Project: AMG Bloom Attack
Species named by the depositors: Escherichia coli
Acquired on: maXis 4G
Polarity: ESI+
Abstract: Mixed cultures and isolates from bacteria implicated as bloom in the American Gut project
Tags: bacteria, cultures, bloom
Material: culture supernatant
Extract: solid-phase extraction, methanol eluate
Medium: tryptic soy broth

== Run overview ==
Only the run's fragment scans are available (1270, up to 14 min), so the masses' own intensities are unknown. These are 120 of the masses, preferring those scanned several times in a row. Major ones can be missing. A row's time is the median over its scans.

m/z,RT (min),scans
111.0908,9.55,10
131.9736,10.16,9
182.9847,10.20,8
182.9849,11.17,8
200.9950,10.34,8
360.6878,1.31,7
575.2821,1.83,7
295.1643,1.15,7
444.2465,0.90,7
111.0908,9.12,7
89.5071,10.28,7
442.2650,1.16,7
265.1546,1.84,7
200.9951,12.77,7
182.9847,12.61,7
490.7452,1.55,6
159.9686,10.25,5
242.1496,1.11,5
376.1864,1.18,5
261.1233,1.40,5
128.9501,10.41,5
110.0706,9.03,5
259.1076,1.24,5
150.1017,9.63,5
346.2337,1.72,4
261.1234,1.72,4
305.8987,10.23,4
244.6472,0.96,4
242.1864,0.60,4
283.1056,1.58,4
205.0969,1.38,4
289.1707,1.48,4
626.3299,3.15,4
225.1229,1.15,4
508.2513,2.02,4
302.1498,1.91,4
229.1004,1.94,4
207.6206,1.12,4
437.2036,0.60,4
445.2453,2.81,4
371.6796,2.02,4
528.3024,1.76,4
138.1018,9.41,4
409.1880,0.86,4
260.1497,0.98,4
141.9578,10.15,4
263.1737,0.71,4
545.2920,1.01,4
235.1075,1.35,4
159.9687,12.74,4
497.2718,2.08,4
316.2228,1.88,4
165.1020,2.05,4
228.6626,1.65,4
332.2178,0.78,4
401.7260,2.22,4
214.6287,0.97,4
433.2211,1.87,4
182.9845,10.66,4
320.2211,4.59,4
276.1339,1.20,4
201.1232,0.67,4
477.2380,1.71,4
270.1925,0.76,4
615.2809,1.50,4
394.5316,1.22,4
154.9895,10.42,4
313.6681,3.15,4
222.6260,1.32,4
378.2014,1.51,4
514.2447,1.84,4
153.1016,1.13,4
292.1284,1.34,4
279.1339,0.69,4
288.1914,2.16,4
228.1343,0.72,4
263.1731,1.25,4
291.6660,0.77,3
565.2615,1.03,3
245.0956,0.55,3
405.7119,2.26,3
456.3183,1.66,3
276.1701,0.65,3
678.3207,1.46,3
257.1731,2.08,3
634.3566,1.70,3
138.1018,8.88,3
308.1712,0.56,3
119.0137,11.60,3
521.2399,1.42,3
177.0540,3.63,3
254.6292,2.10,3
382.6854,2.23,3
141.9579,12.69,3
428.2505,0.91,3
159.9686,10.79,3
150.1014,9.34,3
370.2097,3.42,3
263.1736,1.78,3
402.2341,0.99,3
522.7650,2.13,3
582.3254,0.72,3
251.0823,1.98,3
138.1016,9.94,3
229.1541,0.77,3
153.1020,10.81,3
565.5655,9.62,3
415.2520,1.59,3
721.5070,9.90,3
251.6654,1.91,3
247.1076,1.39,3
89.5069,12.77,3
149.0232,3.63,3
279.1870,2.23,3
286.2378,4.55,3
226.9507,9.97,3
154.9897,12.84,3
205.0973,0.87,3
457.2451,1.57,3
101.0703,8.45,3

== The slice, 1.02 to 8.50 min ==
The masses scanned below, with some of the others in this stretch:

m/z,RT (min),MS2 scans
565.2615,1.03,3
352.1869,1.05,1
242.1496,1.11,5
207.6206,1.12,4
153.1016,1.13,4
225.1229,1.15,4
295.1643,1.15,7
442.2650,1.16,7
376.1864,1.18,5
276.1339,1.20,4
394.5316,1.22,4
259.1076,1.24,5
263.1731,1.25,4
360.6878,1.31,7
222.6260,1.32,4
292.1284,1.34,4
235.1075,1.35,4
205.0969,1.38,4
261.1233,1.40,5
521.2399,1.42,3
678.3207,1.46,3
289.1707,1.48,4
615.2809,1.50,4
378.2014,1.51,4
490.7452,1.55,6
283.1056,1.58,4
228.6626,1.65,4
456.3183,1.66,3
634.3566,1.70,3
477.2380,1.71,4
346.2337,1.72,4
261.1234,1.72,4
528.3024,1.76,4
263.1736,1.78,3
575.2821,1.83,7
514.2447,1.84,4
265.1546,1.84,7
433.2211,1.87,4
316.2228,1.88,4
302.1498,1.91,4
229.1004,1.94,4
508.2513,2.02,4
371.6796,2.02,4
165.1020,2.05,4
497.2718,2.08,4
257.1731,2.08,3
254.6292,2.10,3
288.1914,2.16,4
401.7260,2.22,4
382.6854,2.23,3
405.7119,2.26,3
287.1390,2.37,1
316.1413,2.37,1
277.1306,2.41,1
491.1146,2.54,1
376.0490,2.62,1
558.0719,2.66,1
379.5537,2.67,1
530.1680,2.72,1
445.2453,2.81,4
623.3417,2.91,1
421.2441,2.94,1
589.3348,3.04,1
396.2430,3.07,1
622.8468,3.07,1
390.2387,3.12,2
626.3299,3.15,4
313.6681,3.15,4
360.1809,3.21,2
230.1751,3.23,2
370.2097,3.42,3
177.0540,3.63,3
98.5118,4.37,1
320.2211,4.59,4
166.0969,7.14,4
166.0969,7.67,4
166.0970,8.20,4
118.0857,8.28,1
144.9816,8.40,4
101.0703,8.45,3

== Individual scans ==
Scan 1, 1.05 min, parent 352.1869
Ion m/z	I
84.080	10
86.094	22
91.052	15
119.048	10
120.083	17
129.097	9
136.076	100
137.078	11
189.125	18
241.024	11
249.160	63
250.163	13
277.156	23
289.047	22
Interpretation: Likely formula C17H25N3O5 ([M+H]+, ion C17H26N3O5+).
Assigned peaks:
  277.156 = C15H21N2O3+ (loss of C2H5NO2)
  249.160 = C14H21N2O2+
  136.076 = C8H10NO+
  119.048 = C8H7O+
  91.052 = C7H7+
  84.080 = C5H10N+
Candidates for C17H25N3O5 [M+H]+, with the chance of each:
  Tyr-Leu-Gly, CC(C)CC(NC(=O)C(N)Cc1ccc(O)cc1)C(=O)NCC(=O)O 0.29
  Tyr-Ile-Gly, CCC(C)C(NC(=O)C(N)Cc1ccc(O)cc1)C(=O)NCC(=O)O 0.14
  Leu-Tyr-Gly, CC(C)CC(N)C(=O)NC(Cc1ccc(O)cc1)C(=O)NCC(=O)O 0.11
  other 0.46

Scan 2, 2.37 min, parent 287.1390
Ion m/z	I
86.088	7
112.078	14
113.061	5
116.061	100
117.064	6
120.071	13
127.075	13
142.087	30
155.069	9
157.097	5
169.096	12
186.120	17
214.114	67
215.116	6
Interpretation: Ion formula probably C16H19N2O3+. This ion alone may not settle the call.
Assigned peaks:
  169.096 = C8H13N2O2+
  157.097 = C7H13N2O2+
  155.069 = C8H11O3+
  142.087 = C7H12NO2+
  127.075 = C7H11O2+
  113.061 = C6H9O2+

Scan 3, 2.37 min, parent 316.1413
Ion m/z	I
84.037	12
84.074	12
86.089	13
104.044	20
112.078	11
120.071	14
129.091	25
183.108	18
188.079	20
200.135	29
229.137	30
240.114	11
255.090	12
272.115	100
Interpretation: No formula scored well. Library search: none.

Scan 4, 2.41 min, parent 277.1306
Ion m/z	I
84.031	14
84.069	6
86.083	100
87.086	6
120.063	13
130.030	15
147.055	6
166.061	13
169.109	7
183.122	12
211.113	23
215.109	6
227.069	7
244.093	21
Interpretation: Ranked ion formulas (unconfirmed): C13H17N4O3+ 0.45. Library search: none.

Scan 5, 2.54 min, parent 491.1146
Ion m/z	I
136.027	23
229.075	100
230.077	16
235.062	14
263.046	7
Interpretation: Ranked ion formulas (unconfirmed): C18H23N2O14+ 0.11. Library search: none.

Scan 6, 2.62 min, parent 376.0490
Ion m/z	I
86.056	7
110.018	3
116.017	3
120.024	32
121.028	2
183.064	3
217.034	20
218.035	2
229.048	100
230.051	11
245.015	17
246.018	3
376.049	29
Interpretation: No formula scored well. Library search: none.

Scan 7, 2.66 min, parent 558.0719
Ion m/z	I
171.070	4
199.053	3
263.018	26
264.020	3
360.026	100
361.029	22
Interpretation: Ranked ion formulas (unconfirmed): C25H20NO12S+ 0.15. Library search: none.

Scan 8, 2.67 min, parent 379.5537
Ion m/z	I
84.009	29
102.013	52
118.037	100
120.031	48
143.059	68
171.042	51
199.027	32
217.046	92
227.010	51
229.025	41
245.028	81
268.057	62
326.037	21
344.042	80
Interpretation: Low-mass fragments fit 84.009 C3H2NO2+. No formula scored well. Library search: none.

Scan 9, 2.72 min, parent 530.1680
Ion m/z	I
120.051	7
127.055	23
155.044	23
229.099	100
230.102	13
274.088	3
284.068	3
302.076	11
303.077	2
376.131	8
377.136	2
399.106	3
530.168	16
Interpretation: No formula scored well. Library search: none.

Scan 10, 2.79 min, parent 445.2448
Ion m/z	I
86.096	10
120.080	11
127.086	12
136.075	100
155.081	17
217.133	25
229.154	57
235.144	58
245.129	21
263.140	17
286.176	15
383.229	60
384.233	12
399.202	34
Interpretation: Precursor loses C2H6O to 399.202. Low-mass fragments fit 86.096 C5H12N+. Ranked ion formulas (unconfirmed): C23H33N4O5+ 0.11. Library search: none.

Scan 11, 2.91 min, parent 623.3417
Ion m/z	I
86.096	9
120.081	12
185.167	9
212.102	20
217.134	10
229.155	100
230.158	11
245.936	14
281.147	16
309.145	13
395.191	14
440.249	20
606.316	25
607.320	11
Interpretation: Likely formula C29H46N6O9 ([M+H]+, ion C29H47N6O9+).
Assigned peaks:
  606.316 = C29H44N5O9+ (loss of NH3)
  229.155 = C11H21N2O3+
  217.134 = C13H17N2O+
  212.102 = C9H14N3O3+
  120.081 = C8H10N+
  86.096 = C5H12N+

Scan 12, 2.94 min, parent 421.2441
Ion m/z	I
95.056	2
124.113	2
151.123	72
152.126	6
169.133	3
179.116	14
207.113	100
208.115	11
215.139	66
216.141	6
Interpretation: Likely formula C21H32N4O5 ([M+H]+, ion C21H33N4O5+). Likely class: Carboxylic acids and derivatives.
Assigned peaks:
  215.139 = C10H19N2O3+
  207.113 = C11H15N2O2+
  179.116 = C10H15N2O+
  151.123 = C9H15N2+

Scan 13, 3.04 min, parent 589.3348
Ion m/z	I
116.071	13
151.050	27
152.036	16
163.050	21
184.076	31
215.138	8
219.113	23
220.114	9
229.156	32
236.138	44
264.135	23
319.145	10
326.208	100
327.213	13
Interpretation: Low-mass fragments fit 116.071 C5H10NO2+. No formula scored well. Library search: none.

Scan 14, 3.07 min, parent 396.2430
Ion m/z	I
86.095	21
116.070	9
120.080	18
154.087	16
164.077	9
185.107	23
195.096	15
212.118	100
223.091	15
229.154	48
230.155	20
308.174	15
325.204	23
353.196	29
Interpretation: Low-mass fragments fit 116.070 C5H10NO2+, 86.095 C5H12N+. No formula scored well. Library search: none.

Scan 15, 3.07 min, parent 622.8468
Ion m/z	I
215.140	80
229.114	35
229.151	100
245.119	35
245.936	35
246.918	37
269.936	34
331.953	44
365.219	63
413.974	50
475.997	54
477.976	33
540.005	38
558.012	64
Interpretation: No formula scored well. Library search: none.

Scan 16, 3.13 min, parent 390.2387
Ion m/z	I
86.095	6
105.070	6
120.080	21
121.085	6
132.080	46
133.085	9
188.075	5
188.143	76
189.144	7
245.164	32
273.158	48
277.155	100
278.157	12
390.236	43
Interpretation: Ion formula probably C21H32N3O4+.
Assigned peaks:
  390.236 = C21H32N3O4+ precursor
  277.155 = C15H21N2O3+
  273.158 = C16H21N2O2+
  245.164 = C15H21N2O+
  188.143 = C13H18N+
  132.080 = C9H10N+
  120.080 = C8H10N+
  105.070 = C8H9+
  86.095 = C5H12N+

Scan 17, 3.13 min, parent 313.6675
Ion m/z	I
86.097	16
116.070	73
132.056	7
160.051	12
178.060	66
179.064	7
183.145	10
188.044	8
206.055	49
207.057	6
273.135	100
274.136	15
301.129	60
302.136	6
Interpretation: Low-mass fragments fit 86.097 C5H12N+. No formula scored well. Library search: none.

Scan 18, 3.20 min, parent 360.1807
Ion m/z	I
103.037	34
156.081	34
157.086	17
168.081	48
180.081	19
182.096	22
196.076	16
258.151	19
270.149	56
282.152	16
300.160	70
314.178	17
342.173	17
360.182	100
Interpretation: Likely formula C20H25NO5 ([M+H]+, ion C20H26NO5+).
Assigned peaks:
  360.182 = C20H26NO5+ precursor
  314.178 = C19H24NO3+ (loss of CH2O2)
  300.160 = C18H22NO3+ (loss of C2H4O2)
  270.149 = C17H20NO2+ (loss of C3H6O3)
  196.076 = C13H10NO+
  182.096 = C13H12N+
  180.081 = C13H10N+
  168.081 = C12H10N+
  156.081 = C11H10N+

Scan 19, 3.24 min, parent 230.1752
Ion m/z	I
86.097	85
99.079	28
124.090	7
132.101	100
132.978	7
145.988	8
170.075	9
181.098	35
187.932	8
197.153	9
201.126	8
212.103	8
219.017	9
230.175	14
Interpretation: Likely formula C12H23NO3 ([M+H]+, ion C12H24NO3+). Likely class: Carboxylic acids and derivatives. This scan alone may not settle the call.
Assigned peaks:
  230.175 = C12H24NO3+ precursor
  132.101 = C6H14NO2+ (loss of C6H10O)
  99.079 = C6H11O+
  86.097 = C5H12N+

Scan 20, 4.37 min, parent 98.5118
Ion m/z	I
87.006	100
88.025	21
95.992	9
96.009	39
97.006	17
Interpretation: No formula scored well. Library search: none.

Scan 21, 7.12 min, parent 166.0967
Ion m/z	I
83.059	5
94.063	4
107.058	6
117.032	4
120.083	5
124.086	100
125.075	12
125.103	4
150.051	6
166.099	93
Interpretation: Likely formula C8H11N3O ([M+H]+, ion C8H12N3O+). Likely class: Organonitrogen compounds.
Assigned peaks:
  166.099 = C8H12N3O+ precursor
  124.086 = C6H10N3+ (loss of C2H2O)
  94.063 = C6H8N+ (loss of C2H4N2O)
  83.059 = C4H7N2+ (loss of C4H5NO)
Candidates for C8H11N3O [M+H]+, with the chance of each:
  N-(4,6-dimethylpyrimidin-2-yl)acetamide, CC(=O)Nc1nc(C)cc(C)n1 0.05
  N-(2,5-dimethylpyrimidin-4-yl)acetamide, CC(=O)Nc1nc(C)ncc1C (in silico) 0.05
  other 0.90

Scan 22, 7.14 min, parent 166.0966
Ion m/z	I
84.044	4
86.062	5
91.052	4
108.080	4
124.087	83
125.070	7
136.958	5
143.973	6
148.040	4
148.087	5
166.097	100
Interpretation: Likely formula C8H11N3O ([M+H]+, ion C8H12N3O+). Likely class: Organonitrogen compounds.
Assigned peaks:
  166.097 = C8H12N3O+ precursor
  148.087 = C8H10N3+ (loss of H2O)
  125.070 = C6H9N2O+ (loss of C2H3N)
  124.087 = C6H10N3+ (loss of C2H2O)
  108.080 = C7H10N+ (loss of CH2N2O)
  91.052 = C7H7+ (loss of CH5N3O)
  84.044 = C4H6NO+ (loss of C4H6N2)
Candidates for C8H11N3O [M+H]+, with the chance of each:
  N-(4,6-dimethylpyrimidin-2-yl)acetamide, CC(=O)Nc1nc(C)cc(C)n1 0.05
  N-(2,5-dimethylpyrimidin-4-yl)acetamide, CC(=O)Nc1nc(C)ncc1C (in silico) 0.05
  other 0.90

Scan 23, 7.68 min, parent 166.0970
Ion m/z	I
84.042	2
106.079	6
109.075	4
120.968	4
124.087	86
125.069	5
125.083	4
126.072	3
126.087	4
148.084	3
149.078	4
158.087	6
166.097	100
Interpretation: Likely formula C8H11N3O ([M+H]+, ion C8H12N3O+). Likely class: Organonitrogen compounds.
Assigned peaks:
  166.097 = C8H12N3O+ precursor
  125.069 = C6H9N2O+ (loss of C2H3N)
  124.087 = C6H10N3+ (loss of C2H2O)
  109.075 = C6H9N2+ (loss of C2H3NO)
Candidates for C8H11N3O [M+H]+, with the chance of each:
  N-(2,5-dimethylpyrimidin-4-yl)acetamide, CC(=O)Nc1nc(C)ncc1C (in silico) 0.08
  N-(2,6-dimethylpyrimidin-4-yl)acetamide, CC(=O)Nc1cc(C)nc(C)n1 (in silico) 0.06
  N-(4,6-dimethylpyrimidin-2-yl)acetamide, CC(=O)Nc1nc(C)cc(C)n1 0.06
  other 0.80

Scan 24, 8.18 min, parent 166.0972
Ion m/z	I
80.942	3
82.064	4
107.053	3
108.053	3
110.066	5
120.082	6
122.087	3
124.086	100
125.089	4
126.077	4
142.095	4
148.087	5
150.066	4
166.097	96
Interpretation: Likely formula C8H11N3O ([M+H]+, ion C8H12N3O+). Likely class: Organonitrogen compounds.
Assigned peaks:
  166.097 = C8H12N3O+ precursor
  150.066 = C7H8N3O+ (loss of CH4)
  148.087 = C8H10N3+ (loss of H2O)
  124.086 = C6H10N3+ (loss of C2H2O)
  82.064 = C5H8N+ (loss of C3H4N2O)
Candidates for C8H11N3O [M+H]+, with the chance of each:
  N-(4,6-dimethylpyrimidin-2-yl)acetamide, CC(=O)Nc1nc(C)cc(C)n1 0.05
  N-(2,5-dimethylpyrimidin-4-yl)acetamide, CC(=O)Nc1nc(C)ncc1C (in silico) 0.05
  other 0.90

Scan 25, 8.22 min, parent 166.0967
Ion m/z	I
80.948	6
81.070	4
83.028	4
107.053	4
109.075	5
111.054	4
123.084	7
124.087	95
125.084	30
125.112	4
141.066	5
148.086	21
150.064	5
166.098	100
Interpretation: Likely formula C8H11N3O ([M+H]+, ion C8H12N3O+).
Assigned peaks:
  166.098 = C8H12N3O+ precursor
  148.086 = C8H10N3+ (loss of H2O)
  124.087 = C6H10N3+ (loss of C2H2O)
  111.054 = C5H7N2O+ (loss of C3H5N)
  109.075 = C6H9N2+ (loss of C2H3NO)
  81.070 = C6H9+ (loss of C2H3N3O)

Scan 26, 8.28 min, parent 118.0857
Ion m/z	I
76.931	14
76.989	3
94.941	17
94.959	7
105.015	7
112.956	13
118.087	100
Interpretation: Ion formula probably C5H12NO2+. This scan alone may not settle the call.

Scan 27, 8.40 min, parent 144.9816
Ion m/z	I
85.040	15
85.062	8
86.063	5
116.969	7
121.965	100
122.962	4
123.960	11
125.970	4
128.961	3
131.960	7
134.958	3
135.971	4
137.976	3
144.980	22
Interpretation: Likely inorganic or metal-containing ion.

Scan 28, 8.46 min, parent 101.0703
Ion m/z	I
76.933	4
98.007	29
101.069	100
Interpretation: Ion formula probably C4H9N2O+. This scan alone may not settle the call.

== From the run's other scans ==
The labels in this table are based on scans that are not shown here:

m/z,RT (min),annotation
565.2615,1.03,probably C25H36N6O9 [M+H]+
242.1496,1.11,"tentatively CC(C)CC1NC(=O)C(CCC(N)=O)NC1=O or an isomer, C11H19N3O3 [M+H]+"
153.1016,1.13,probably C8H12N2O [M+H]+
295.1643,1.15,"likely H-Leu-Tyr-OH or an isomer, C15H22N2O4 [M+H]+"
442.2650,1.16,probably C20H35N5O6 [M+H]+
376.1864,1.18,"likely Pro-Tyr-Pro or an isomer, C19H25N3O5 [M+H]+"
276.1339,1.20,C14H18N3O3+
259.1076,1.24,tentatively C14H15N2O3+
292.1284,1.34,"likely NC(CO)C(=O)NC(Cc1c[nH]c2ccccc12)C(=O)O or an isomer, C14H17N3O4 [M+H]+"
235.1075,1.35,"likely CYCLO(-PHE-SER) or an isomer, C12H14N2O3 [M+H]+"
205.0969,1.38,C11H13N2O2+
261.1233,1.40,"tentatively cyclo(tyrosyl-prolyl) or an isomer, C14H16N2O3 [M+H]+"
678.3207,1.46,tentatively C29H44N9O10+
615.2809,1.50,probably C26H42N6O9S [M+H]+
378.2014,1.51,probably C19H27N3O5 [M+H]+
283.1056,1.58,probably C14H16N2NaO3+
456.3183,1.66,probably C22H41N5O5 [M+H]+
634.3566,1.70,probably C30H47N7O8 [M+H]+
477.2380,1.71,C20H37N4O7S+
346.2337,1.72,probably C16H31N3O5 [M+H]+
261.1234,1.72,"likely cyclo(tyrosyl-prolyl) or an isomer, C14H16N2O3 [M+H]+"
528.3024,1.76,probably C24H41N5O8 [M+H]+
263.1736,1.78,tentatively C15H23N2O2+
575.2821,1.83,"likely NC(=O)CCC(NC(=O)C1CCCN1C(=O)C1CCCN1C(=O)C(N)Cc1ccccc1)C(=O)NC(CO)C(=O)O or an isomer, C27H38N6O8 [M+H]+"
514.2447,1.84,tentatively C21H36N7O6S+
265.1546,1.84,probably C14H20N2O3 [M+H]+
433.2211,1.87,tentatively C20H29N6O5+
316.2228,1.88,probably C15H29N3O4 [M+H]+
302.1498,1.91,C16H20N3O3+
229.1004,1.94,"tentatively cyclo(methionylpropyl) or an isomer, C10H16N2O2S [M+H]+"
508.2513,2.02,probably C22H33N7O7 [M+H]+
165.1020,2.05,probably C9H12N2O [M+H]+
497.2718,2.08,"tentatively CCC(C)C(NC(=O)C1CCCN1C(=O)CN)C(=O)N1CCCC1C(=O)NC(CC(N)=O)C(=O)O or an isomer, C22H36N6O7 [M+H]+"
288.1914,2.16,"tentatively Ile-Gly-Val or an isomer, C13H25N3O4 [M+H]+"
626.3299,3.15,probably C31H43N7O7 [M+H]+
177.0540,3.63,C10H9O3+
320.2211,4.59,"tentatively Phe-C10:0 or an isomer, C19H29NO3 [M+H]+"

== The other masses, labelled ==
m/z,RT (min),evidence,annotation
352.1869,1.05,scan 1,probably C17H25N3O5 [M+H]+
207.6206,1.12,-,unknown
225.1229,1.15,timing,probably [M+H-NH3]+ of the molecule that gives 242.1496 (tentatively CC(C)CC1NC(=O)C(CCC(N)=O)NC1=O or an isomer)
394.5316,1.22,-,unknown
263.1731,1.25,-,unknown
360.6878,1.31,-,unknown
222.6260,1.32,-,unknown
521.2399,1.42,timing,probably [2M+H]+ of the molecule that gives 261.1233 (tentatively cyclo(tyrosyl-prolyl) or an isomer)
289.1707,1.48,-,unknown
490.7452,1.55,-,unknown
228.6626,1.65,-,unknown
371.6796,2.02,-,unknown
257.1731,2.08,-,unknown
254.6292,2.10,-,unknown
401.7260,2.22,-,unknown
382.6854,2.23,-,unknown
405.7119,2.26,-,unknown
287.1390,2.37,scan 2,tentatively C16H19N2O3+
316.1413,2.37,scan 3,unknown
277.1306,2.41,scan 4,unknown
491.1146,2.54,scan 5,unknown
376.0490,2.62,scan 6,unknown
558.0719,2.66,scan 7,unknown
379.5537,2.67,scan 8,unknown
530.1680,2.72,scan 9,unknown
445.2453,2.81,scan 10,unknown
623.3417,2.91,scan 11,probably C29H46N6O9 [M+H]+
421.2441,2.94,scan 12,probably C21H32N4O5 [M+H]+
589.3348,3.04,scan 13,unknown
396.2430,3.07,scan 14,unknown
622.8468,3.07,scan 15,unknown
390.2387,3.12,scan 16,tentatively C21H32N3O4+
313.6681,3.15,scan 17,unknown
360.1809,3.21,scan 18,probably C20H25NO5 [M+H]+
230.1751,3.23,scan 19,probably C12H23NO3 [M+H]+
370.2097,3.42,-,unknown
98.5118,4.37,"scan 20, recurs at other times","unknown (perhaps background, or a peak's tail)"
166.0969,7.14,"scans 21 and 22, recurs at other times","probably C8H11N3O [M+H]+ (perhaps background, or a peak's tail)"
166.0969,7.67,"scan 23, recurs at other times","probably C8H11N3O [M+H]+ (perhaps background, or a peak's tail)"
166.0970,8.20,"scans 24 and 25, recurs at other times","probably C8H11N3O [M+H]+ (perhaps background, or a peak's tail)"
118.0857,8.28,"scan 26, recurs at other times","tentatively C5H12NO2+ (perhaps background, or a peak's tail)"
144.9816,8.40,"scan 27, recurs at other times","probably an inorganic or metal-containing ion (perhaps background, or a peak's tail)"
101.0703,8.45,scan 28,tentatively C4H9N2O+

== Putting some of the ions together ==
- At 1.11 min, 2 masses probably come from one molecule, tentatively CC(C)CC1NC(=O)C(CCC(N)=O)NC1=O or an isomer (C11H19N3O3): 242.1496 [M+H]+ and 225.1229 [M+H-NH3]+.
- At 1.40 min, 2 masses probably come from one molecule, tentatively cyclo(tyrosyl-prolyl) or an isomer (C14H16N2O3): 261.1233 [M+H]+ and 521.2399 [2M+H]+.